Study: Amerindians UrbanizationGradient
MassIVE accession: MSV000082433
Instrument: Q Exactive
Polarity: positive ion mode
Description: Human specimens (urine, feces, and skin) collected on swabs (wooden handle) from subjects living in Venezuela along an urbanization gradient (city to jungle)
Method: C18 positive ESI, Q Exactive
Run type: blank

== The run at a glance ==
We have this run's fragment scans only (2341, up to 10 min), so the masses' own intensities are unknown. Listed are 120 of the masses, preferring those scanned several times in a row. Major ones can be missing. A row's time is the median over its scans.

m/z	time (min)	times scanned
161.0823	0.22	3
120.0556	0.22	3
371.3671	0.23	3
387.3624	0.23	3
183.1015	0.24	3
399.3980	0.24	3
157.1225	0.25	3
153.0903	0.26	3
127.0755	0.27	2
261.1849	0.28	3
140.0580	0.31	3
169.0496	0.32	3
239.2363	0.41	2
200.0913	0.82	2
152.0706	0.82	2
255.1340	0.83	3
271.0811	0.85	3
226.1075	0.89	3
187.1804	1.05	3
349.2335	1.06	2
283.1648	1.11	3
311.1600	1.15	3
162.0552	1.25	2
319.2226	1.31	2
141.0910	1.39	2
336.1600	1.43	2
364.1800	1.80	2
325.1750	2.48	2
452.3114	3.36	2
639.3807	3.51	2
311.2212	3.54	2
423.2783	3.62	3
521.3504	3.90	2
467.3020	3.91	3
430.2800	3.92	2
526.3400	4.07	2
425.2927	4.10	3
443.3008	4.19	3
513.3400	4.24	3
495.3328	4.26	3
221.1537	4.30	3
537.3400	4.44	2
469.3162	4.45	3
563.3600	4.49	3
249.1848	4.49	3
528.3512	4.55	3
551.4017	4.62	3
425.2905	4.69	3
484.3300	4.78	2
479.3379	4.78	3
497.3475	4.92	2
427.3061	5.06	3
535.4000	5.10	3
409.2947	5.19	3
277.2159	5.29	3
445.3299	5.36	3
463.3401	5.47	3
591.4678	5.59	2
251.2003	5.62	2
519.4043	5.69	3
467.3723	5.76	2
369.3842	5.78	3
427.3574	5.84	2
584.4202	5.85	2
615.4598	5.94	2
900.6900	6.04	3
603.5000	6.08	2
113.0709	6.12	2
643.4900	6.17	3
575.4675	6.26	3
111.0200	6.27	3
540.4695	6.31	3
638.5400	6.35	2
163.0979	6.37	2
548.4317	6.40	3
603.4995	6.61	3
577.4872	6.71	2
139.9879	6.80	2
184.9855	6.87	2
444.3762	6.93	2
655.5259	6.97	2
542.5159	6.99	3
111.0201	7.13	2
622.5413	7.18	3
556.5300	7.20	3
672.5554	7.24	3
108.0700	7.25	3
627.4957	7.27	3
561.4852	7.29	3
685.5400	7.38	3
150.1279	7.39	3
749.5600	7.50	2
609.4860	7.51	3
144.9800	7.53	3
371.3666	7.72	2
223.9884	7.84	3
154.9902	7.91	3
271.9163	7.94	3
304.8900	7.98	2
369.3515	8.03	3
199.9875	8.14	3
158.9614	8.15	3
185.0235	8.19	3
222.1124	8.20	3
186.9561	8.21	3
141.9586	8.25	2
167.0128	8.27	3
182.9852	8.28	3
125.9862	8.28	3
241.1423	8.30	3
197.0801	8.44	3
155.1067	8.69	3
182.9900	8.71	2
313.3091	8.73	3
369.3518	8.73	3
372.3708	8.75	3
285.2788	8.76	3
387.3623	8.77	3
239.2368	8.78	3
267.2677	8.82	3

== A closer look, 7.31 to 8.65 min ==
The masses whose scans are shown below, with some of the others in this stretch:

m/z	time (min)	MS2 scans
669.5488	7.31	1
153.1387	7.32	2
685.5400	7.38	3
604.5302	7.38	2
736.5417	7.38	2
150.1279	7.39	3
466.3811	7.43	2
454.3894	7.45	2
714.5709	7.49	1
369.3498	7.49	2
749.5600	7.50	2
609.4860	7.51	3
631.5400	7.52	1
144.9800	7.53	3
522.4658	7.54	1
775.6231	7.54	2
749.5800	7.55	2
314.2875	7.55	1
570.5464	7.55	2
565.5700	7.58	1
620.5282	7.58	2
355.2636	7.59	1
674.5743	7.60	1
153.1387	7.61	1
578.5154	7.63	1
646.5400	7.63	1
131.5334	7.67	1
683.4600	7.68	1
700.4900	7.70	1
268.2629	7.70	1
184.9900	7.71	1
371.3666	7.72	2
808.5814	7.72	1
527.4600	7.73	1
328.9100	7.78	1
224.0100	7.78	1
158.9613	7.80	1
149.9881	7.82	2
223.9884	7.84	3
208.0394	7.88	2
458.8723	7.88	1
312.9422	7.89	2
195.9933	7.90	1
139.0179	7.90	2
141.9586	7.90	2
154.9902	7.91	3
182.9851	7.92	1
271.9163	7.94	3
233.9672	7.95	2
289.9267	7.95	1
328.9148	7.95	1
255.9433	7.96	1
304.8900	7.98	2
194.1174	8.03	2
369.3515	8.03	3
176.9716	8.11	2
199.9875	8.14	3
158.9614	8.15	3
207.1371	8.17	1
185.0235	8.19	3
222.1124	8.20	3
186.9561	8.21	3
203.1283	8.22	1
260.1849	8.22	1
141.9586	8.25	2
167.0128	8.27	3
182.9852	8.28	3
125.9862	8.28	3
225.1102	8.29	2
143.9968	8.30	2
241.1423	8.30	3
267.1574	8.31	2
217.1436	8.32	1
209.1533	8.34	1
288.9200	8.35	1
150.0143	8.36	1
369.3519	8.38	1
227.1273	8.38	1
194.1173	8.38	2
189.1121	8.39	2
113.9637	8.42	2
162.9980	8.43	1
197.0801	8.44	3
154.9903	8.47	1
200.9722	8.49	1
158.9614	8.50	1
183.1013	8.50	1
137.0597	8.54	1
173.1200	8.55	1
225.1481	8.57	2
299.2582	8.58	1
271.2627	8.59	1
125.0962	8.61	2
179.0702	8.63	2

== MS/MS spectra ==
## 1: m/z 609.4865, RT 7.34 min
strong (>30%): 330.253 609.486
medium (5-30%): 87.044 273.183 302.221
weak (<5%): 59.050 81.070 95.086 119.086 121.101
Tentatively the lipid FA 36:5;O2 ethyl ester (C38H66O4, [M+Na]+). This ion alone may not settle the call. Estimated probability 0.57.
Fragment ions:
  59.050 = C3H7O+
  81.070 = C6H9+
  87.044 = C4H7O2+
  95.086 = C7H11+
  119.086 = C9H11+
  273.183 = C16H26NaO2+
  609.486 = precursor

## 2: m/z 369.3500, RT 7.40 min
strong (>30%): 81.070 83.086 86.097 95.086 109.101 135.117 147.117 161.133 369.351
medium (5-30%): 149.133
By mass alone: 161.133 C12H17+, 149.133 C11H17+, 109.101 C8H13+, 95.086 C7H11+, 86.097 C5H12N+, 83.086 C6H11+, 81.070 C6H9+. Commonly read as 86.097 (leucine or isoleucine immonium), though other structures fit.

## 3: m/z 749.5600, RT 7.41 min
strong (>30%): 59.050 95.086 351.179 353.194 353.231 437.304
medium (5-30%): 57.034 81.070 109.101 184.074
By mass alone: 109.101 C8H13+, 95.086 C7H11+, 81.070 C6H9+, 59.050 C3H7O+, 57.034 C3H5O+. Candidate ion formulas, none certain: C43H78N2O6P+, score 0.13.

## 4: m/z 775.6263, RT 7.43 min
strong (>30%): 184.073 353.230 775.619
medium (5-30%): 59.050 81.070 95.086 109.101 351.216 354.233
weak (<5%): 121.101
By mass alone: 109.101 C8H13+, 95.086 C7H11+, 81.070 C6H9+, 59.050 C3H7O+.

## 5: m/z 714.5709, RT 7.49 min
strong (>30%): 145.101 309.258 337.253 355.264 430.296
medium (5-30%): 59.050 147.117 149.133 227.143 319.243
Likely formula C44H75NO6 ([M+H]+, ion C44H76NO6+). Estimated probability 0.95.
Fragment ions:
  59.050 = C3H7O+
  145.101 = C11H13+
  149.133 = C11H17+
  227.143 = C16H19O+
  309.258 = C23H33+
  319.243 = C24H31+
  337.253 = C24H33O+
  355.264 = C24H35O2+
  430.296 = C26H40NO4+
Structure candidates for C44H75NO6 [M+H]+, most likely first:
  0.15 CCCCCCCCCCCCCCCCCC(=O)OC1CCC2(C)C(CCC3C2CC(=O)C2(C)C(C(C)CCC(=O)NCC(=O)O)CCC32)C1 (in silico)
  0.85 not listed

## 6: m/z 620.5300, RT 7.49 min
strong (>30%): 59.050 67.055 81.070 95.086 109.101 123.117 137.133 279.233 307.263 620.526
By mass alone: 137.133 C10H17+, 123.117 C9H15+, 109.101 C8H13+, 95.086 C7H11+, 81.070 C6H9+, 67.055 C5H7+, 59.050 C3H7O+.

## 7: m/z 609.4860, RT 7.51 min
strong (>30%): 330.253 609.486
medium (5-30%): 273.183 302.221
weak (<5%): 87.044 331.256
Tentatively the lipid FA 36:5;O2 ethyl ester (C38H66O4, [M+Na]+). This ion alone may not settle the call. Estimated probability 0.64.
Fragment ions:
  87.044 = C4H7O2+
  273.183 = C16H26NaO2+
  609.486 = precursor

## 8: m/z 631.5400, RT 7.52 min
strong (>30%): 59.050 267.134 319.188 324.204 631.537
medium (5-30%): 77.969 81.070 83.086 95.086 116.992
By mass alone: 95.086 C7H11+, 83.086 C6H11+, 81.070 C6H9+, 59.050 C3H7O+.

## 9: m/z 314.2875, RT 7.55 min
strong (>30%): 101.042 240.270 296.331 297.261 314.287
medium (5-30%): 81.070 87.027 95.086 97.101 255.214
Neutral losses: NH3 to 297.261, C3H9N to 255.214. By mass alone: 97.101 C7H13+, 95.086 C7H11+, 81.070 C6H9+.

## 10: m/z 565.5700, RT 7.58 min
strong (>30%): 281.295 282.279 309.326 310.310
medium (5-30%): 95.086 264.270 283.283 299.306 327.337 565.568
Likely N-[2-(hexadecanoylamino)ethyl]octadecanamide, CCCCCCCCCCCCCCCCCC(=O)NCCNC(=O)CCCCCCCCCCCCCCC or a close isomer (C36H72N2O2, [M+H]+). Estimated probability 0.73. Class: Fatty Acyls.
Fragment ions:
  95.086 = C7H11+
  264.270 = C18H34N+
  281.295 = C18H37N2+
  282.279 = C18H36NO+
  299.306 = C18H39N2O+
  309.326 = C20H41N2+
  310.310 = C20H40NO+
  327.337 = C20H43N2O+
  565.568 = precursor

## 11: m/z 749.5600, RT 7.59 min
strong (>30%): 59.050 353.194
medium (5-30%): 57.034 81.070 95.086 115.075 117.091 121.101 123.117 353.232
By mass alone: 123.117 C9H15+, 95.086 C7H11+, 81.070 C6H9+, 59.050 C3H7O+, 57.034 C3H5O+.

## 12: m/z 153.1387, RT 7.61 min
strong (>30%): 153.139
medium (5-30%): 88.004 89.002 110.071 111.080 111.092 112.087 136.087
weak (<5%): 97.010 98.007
Composition C9H17N2+; not identified further. This scan alone may not settle the call.

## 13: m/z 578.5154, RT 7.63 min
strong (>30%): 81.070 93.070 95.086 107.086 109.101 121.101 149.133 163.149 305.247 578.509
Likely formula C36H64O4 ([M+NH4]+, ion C36H68NO4+). Estimated probability 0.97.
Fragment ions:
  81.070 = C6H9+
  93.070 = C7H9+
  95.086 = C7H11+
  107.086 = C8H11+
  109.101 = C8H13+
  149.133 = C11H17+
  163.149 = C12H19+
  305.247 = C20H33O2+
  578.509 = precursor

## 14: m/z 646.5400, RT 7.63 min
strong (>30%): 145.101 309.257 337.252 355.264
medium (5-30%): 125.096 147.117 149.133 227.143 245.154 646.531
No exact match. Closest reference: *OC1CCC2(C)C(CCC3C2CC(=O)C2(C)C(C(C)CCC(=O)O)CCC32)C1 with * = one 18:1 acyl chain ([M+NH4]+ 672.5562), shifted by -26.0157 (-C2H2). (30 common, 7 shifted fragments) That gives C40H68O5 ([M+NH4]+). Likely change: C2H2 fewer. The formula is firmer than the structure.
Fragment ions:
  125.096 = C8H13O+
  145.101 = C11H13+
  149.133 = C11H17+
  227.143 = C16H19O+
  245.154 = C16H21O2+
  309.257 = C23H33+
  337.252 = C24H33O+
  355.264 = C24H35O2+

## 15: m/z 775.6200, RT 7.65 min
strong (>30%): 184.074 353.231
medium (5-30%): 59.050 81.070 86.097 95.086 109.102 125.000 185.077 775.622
By mass alone: 109.102 C8H13+, 95.086 C7H11+, 86.097 C5H12N+, 81.070 C6H9+, 59.050 C3H7O+.

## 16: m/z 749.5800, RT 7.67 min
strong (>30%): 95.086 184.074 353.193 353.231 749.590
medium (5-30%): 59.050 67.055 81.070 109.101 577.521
By mass alone: 109.101 C8H13+, 95.086 C7H11+, 81.070 C6H9+, 67.055 C5H7+, 59.050 C3H7O+. Candidate ion formulas, none certain: C40H82N2O8P+, score 0.34.

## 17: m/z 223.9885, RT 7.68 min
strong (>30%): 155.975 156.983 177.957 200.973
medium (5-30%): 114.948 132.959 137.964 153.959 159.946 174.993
Likely inorganic or metal-containing ion. Estimated probability 0.80.

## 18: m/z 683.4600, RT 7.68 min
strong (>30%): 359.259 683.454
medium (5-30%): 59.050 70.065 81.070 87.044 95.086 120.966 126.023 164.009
By mass alone: 95.086 C7H11+, 87.044 C4H7O2+, 81.070 C6H9+, 70.065 C4H8N+, 59.050 C3H7O+. Commonly read as 70.065 (proline immonium), though other structures fit.

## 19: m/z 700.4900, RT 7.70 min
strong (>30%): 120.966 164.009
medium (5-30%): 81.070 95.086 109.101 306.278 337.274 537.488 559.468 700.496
Likely formula C36H72NO8P ([M+Na]+, ion C36H72NNaO8P+). Estimated probability 0.96. Class: Glycerophospholipids.
Fragment ions:
  81.070 = C6H9+
  95.086 = C7H11+
  109.101 = C8H13+
  164.009 = C2H8NNaO4P+
  559.468 = C34H64NaO4+
  700.496 = precursor

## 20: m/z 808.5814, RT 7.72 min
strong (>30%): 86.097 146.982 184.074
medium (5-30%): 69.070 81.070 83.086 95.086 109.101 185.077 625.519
Ion formula probably C44H84NNaO8P+. Estimated probability 0.52.
Fragment ions:
  69.070 = C5H9+
  81.070 = C6H9+
  83.086 = C6H11+
  86.097 = C5H12N+
  95.086 = C7H11+
  109.101 = C8H13+
  146.982 = C2H5NaO4P+

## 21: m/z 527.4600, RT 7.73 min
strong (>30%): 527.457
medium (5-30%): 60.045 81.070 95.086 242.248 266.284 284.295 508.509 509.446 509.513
By mass alone: 95.086 C7H11+, 81.070 C6H9+, 60.045 C2H6NO+.

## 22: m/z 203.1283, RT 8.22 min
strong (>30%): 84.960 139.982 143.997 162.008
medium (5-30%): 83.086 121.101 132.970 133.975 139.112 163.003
Ion formula probably C10H19O4+. This scan alone may not settle the call. Much of the strong signal is not assigned to this ion.

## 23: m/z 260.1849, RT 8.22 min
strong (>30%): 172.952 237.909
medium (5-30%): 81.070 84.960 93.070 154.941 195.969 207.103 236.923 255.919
By mass alone: 81.070 C6H9+.

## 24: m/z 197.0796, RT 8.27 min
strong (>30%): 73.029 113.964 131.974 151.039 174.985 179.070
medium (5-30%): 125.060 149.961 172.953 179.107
Ion formula probably C10H13O4+. Estimated probability 0.62.
Fragment ions:
  73.029 = C3H5O2+
  125.060 = C7H9O2+ (loss of C3H4O2)
  151.039 = C8H7O3+ (loss of C2H6O)
  179.070 = C10H11O3+ (loss of H2O)

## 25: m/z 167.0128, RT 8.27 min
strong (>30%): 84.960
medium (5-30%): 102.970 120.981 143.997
Likely calcium adduct ion: CaC5H7N2O2+. Estimated probability 0.89.

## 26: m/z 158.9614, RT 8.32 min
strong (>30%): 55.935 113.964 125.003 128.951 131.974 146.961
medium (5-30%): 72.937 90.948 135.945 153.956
Likely salt cluster ion. Estimated probability 0.80.

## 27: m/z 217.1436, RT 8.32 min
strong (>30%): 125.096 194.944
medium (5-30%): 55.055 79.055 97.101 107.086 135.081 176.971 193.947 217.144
Likely formula C11H20O4 ([M+H]+, ion C11H21O4+). Estimated probability 0.80.
Fragment ions:
  55.055 = C4H7+
  79.055 = C6H7+
  97.101 = C7H13+
  107.086 = C8H11+
  125.096 = C8H13O+ (loss of C3H8O3)
  135.081 = C9H11O+
  217.144 = precursor
Structure candidates for C11H20O4 [M+H]+, most likely first:
  0.18 Dimethyl azelate, COC(=O)CCCCCCCC(=O)OC
  0.18 azelaic acid monoethyl ester, CCOC(=O)CCCCCCCC(=O)O
  0.64 not listed

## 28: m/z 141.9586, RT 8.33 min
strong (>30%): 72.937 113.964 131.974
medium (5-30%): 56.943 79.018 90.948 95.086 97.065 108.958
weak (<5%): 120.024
Likely inorganic or metal-containing ion. Estimated probability 0.80.

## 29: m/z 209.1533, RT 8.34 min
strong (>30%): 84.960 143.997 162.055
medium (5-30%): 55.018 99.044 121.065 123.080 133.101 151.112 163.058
Likely formula C13H20O2 ([M+H]+, ion C13H21O2+). Much of the strong signal is not assigned to this ion.

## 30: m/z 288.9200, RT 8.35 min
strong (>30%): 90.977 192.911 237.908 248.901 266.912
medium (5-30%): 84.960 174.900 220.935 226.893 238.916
Likely inorganic or metal-containing ion. Estimated probability 0.80.

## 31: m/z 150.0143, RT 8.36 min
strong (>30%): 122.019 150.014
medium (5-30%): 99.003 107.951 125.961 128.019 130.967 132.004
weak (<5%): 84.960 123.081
Neutral losses: H2O to 132.004, CO to 122.019.

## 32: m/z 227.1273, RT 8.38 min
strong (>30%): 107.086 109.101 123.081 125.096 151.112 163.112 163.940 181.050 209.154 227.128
Likely formula C12H18O4 ([M+H]+, ion C12H19O4+). This scan alone may not settle the call. Estimated probability 0.91.
Fragment ions:
  107.086 = C8H11+
  109.101 = C8H13+
  123.081 = C8H11O+
  125.096 = C8H13O+
  151.112 = C10H15O+ (loss of C2H4O3)
  163.112 = C11H15O+ (loss of CH2O2 + H2O)
  227.128 = precursor

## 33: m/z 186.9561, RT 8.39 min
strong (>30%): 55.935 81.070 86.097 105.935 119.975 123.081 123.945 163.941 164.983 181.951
Likely inorganic or metal-containing ion. This scan alone may not settle the call. Estimated probability 0.78.

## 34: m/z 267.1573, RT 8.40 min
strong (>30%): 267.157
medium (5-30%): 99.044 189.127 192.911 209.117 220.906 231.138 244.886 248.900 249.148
Neutral losses: H2O to 249.148. Candidate ion formulas, none certain: C15H23O4+, score 0.64. Under C15H23O4+: fragment formulas: 249.148 C15H21O3+, 231.138 C15H19O2+, 209.117 C12H17O3+, 189.127 C13H17O+, 99.044 C5H7O2+.

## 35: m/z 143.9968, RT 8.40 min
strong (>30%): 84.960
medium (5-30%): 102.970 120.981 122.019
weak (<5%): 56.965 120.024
Likely inorganic or metal-containing ion. Estimated probability 0.80.

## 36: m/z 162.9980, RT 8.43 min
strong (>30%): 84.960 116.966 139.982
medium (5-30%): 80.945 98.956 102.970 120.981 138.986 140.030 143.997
Likely inorganic or metal-containing ion. This scan alone may not settle the call. Estimated probability 0.78.

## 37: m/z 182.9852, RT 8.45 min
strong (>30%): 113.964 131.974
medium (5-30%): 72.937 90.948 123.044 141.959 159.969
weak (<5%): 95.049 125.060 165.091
Likely inorganic or metal-containing ion. Estimated probability 0.80.

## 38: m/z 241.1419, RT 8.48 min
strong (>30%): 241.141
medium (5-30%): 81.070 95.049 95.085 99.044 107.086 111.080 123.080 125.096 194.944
Candidate ion formulas, none certain: C13H21O4+, score 0.71. The first would be C13H20O4 as [M+H]+. Under C13H21O4+: fragment formulas: 125.096 C8H13O+, 123.080 C8H11O+, 111.080 C7H11O+, 107.086 C8H11+, 99.044 C5H7O2+, 95.085 C7H11+, 95.049 C6H7O+, 81.070 C6H9+.

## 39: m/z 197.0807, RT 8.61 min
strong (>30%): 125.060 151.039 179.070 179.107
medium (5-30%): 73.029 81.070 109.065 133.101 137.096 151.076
Likely formula C10H12O4 ([M+H]+, ion C10H13O4+). Estimated probability 0.89.
Fragment ions:
  73.029 = C3H5O2+
  81.070 = C6H9+
  109.065 = C7H9O+ (loss of C3H4O3)
  125.060 = C7H9O2+ (loss of C3H4O2)
  151.039 = C8H7O3+ (loss of C2H6O)
  151.076 = C9H11O2+ (loss of CH2O2)
  179.070 = C10H11O3+ (loss of H2O)

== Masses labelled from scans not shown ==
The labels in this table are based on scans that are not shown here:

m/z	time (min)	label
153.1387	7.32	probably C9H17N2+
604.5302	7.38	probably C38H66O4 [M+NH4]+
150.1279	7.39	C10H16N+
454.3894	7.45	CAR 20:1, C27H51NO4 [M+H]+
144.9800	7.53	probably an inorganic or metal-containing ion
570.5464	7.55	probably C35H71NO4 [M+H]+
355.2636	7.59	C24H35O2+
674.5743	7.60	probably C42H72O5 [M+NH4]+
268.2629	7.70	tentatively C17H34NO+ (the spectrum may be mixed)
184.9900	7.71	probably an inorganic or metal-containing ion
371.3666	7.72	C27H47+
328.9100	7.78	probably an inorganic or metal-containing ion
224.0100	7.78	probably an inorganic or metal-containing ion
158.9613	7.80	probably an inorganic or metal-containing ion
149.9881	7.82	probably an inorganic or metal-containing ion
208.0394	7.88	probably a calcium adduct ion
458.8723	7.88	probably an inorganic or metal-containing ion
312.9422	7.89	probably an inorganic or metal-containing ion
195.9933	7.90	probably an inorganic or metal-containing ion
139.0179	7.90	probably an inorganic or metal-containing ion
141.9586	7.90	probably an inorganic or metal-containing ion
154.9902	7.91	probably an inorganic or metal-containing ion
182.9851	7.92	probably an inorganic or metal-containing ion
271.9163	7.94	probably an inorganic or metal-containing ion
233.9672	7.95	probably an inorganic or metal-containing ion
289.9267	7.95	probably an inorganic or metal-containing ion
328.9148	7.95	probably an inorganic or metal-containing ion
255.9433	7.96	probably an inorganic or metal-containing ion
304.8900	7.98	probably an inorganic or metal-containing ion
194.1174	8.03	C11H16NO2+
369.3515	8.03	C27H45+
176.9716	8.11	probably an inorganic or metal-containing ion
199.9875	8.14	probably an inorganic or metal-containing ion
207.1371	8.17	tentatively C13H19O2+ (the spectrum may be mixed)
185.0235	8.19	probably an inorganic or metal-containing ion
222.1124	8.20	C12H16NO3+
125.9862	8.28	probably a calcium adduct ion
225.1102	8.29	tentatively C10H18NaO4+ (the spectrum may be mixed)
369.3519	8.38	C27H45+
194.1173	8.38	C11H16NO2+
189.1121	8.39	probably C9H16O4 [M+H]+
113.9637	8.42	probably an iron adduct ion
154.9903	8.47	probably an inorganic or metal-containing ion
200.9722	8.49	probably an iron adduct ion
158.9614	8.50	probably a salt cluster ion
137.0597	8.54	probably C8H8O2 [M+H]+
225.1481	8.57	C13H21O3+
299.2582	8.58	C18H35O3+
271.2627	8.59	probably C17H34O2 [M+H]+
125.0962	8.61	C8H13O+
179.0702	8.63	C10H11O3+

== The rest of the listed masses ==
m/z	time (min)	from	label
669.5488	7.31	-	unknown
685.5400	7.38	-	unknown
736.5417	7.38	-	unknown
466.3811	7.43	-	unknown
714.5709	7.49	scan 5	probably C44H75NO6 [M+H]+
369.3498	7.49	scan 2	unknown
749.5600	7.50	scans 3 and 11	unknown
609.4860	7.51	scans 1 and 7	tentatively FA 36:5;O2 ethyl ester, C38H66O4 [M+Na]+
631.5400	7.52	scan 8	unknown
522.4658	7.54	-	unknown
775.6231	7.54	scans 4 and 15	unknown
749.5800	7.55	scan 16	unknown
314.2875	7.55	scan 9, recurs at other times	unknown (perhaps background, or a peak's tail)
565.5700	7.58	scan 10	likely N-[2-(hexadecanoylamino)ethyl]octadecanamide or an isomer, C36H72N2O2 [M+H]+, usually a lab contaminant
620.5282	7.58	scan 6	unknown
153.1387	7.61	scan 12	probably C9H17N2+
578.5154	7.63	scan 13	probably C36H64O4 [M+NH4]+
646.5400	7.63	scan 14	probably C40H68O5 [M+NH4]+
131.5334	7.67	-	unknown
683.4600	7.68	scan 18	unknown
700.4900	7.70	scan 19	probably C36H72NO8P [M+Na]+
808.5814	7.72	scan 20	tentatively C44H84NNaO8P+
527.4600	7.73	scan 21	unknown
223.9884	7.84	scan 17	probably an inorganic or metal-containing ion
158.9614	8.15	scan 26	probably a salt cluster ion
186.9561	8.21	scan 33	probably an inorganic or metal-containing ion
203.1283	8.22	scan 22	tentatively C10H19O4+ (the spectrum may be mixed)
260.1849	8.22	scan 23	unknown
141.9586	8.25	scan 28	probably an inorganic or metal-containing ion
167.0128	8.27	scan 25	probably a calcium adduct ion
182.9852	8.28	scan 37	probably an inorganic or metal-containing ion
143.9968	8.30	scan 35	probably an inorganic or metal-containing ion
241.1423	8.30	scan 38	unknown
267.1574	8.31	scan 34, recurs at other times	unknown (perhaps background, or a peak's tail)
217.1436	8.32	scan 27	probably C11H20O4 [M+H]+
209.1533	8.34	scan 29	probably C13H20O2 [M+H]+ (the spectrum may be mixed)
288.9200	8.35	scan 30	probably an inorganic or metal-containing ion
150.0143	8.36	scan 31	unknown
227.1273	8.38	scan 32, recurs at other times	probably C12H18O4 [M+H]+ (perhaps background, or a peak's tail)
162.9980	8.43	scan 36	probably an inorganic or metal-containing ion
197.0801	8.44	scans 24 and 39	probably C10H12O4 [M+H]+
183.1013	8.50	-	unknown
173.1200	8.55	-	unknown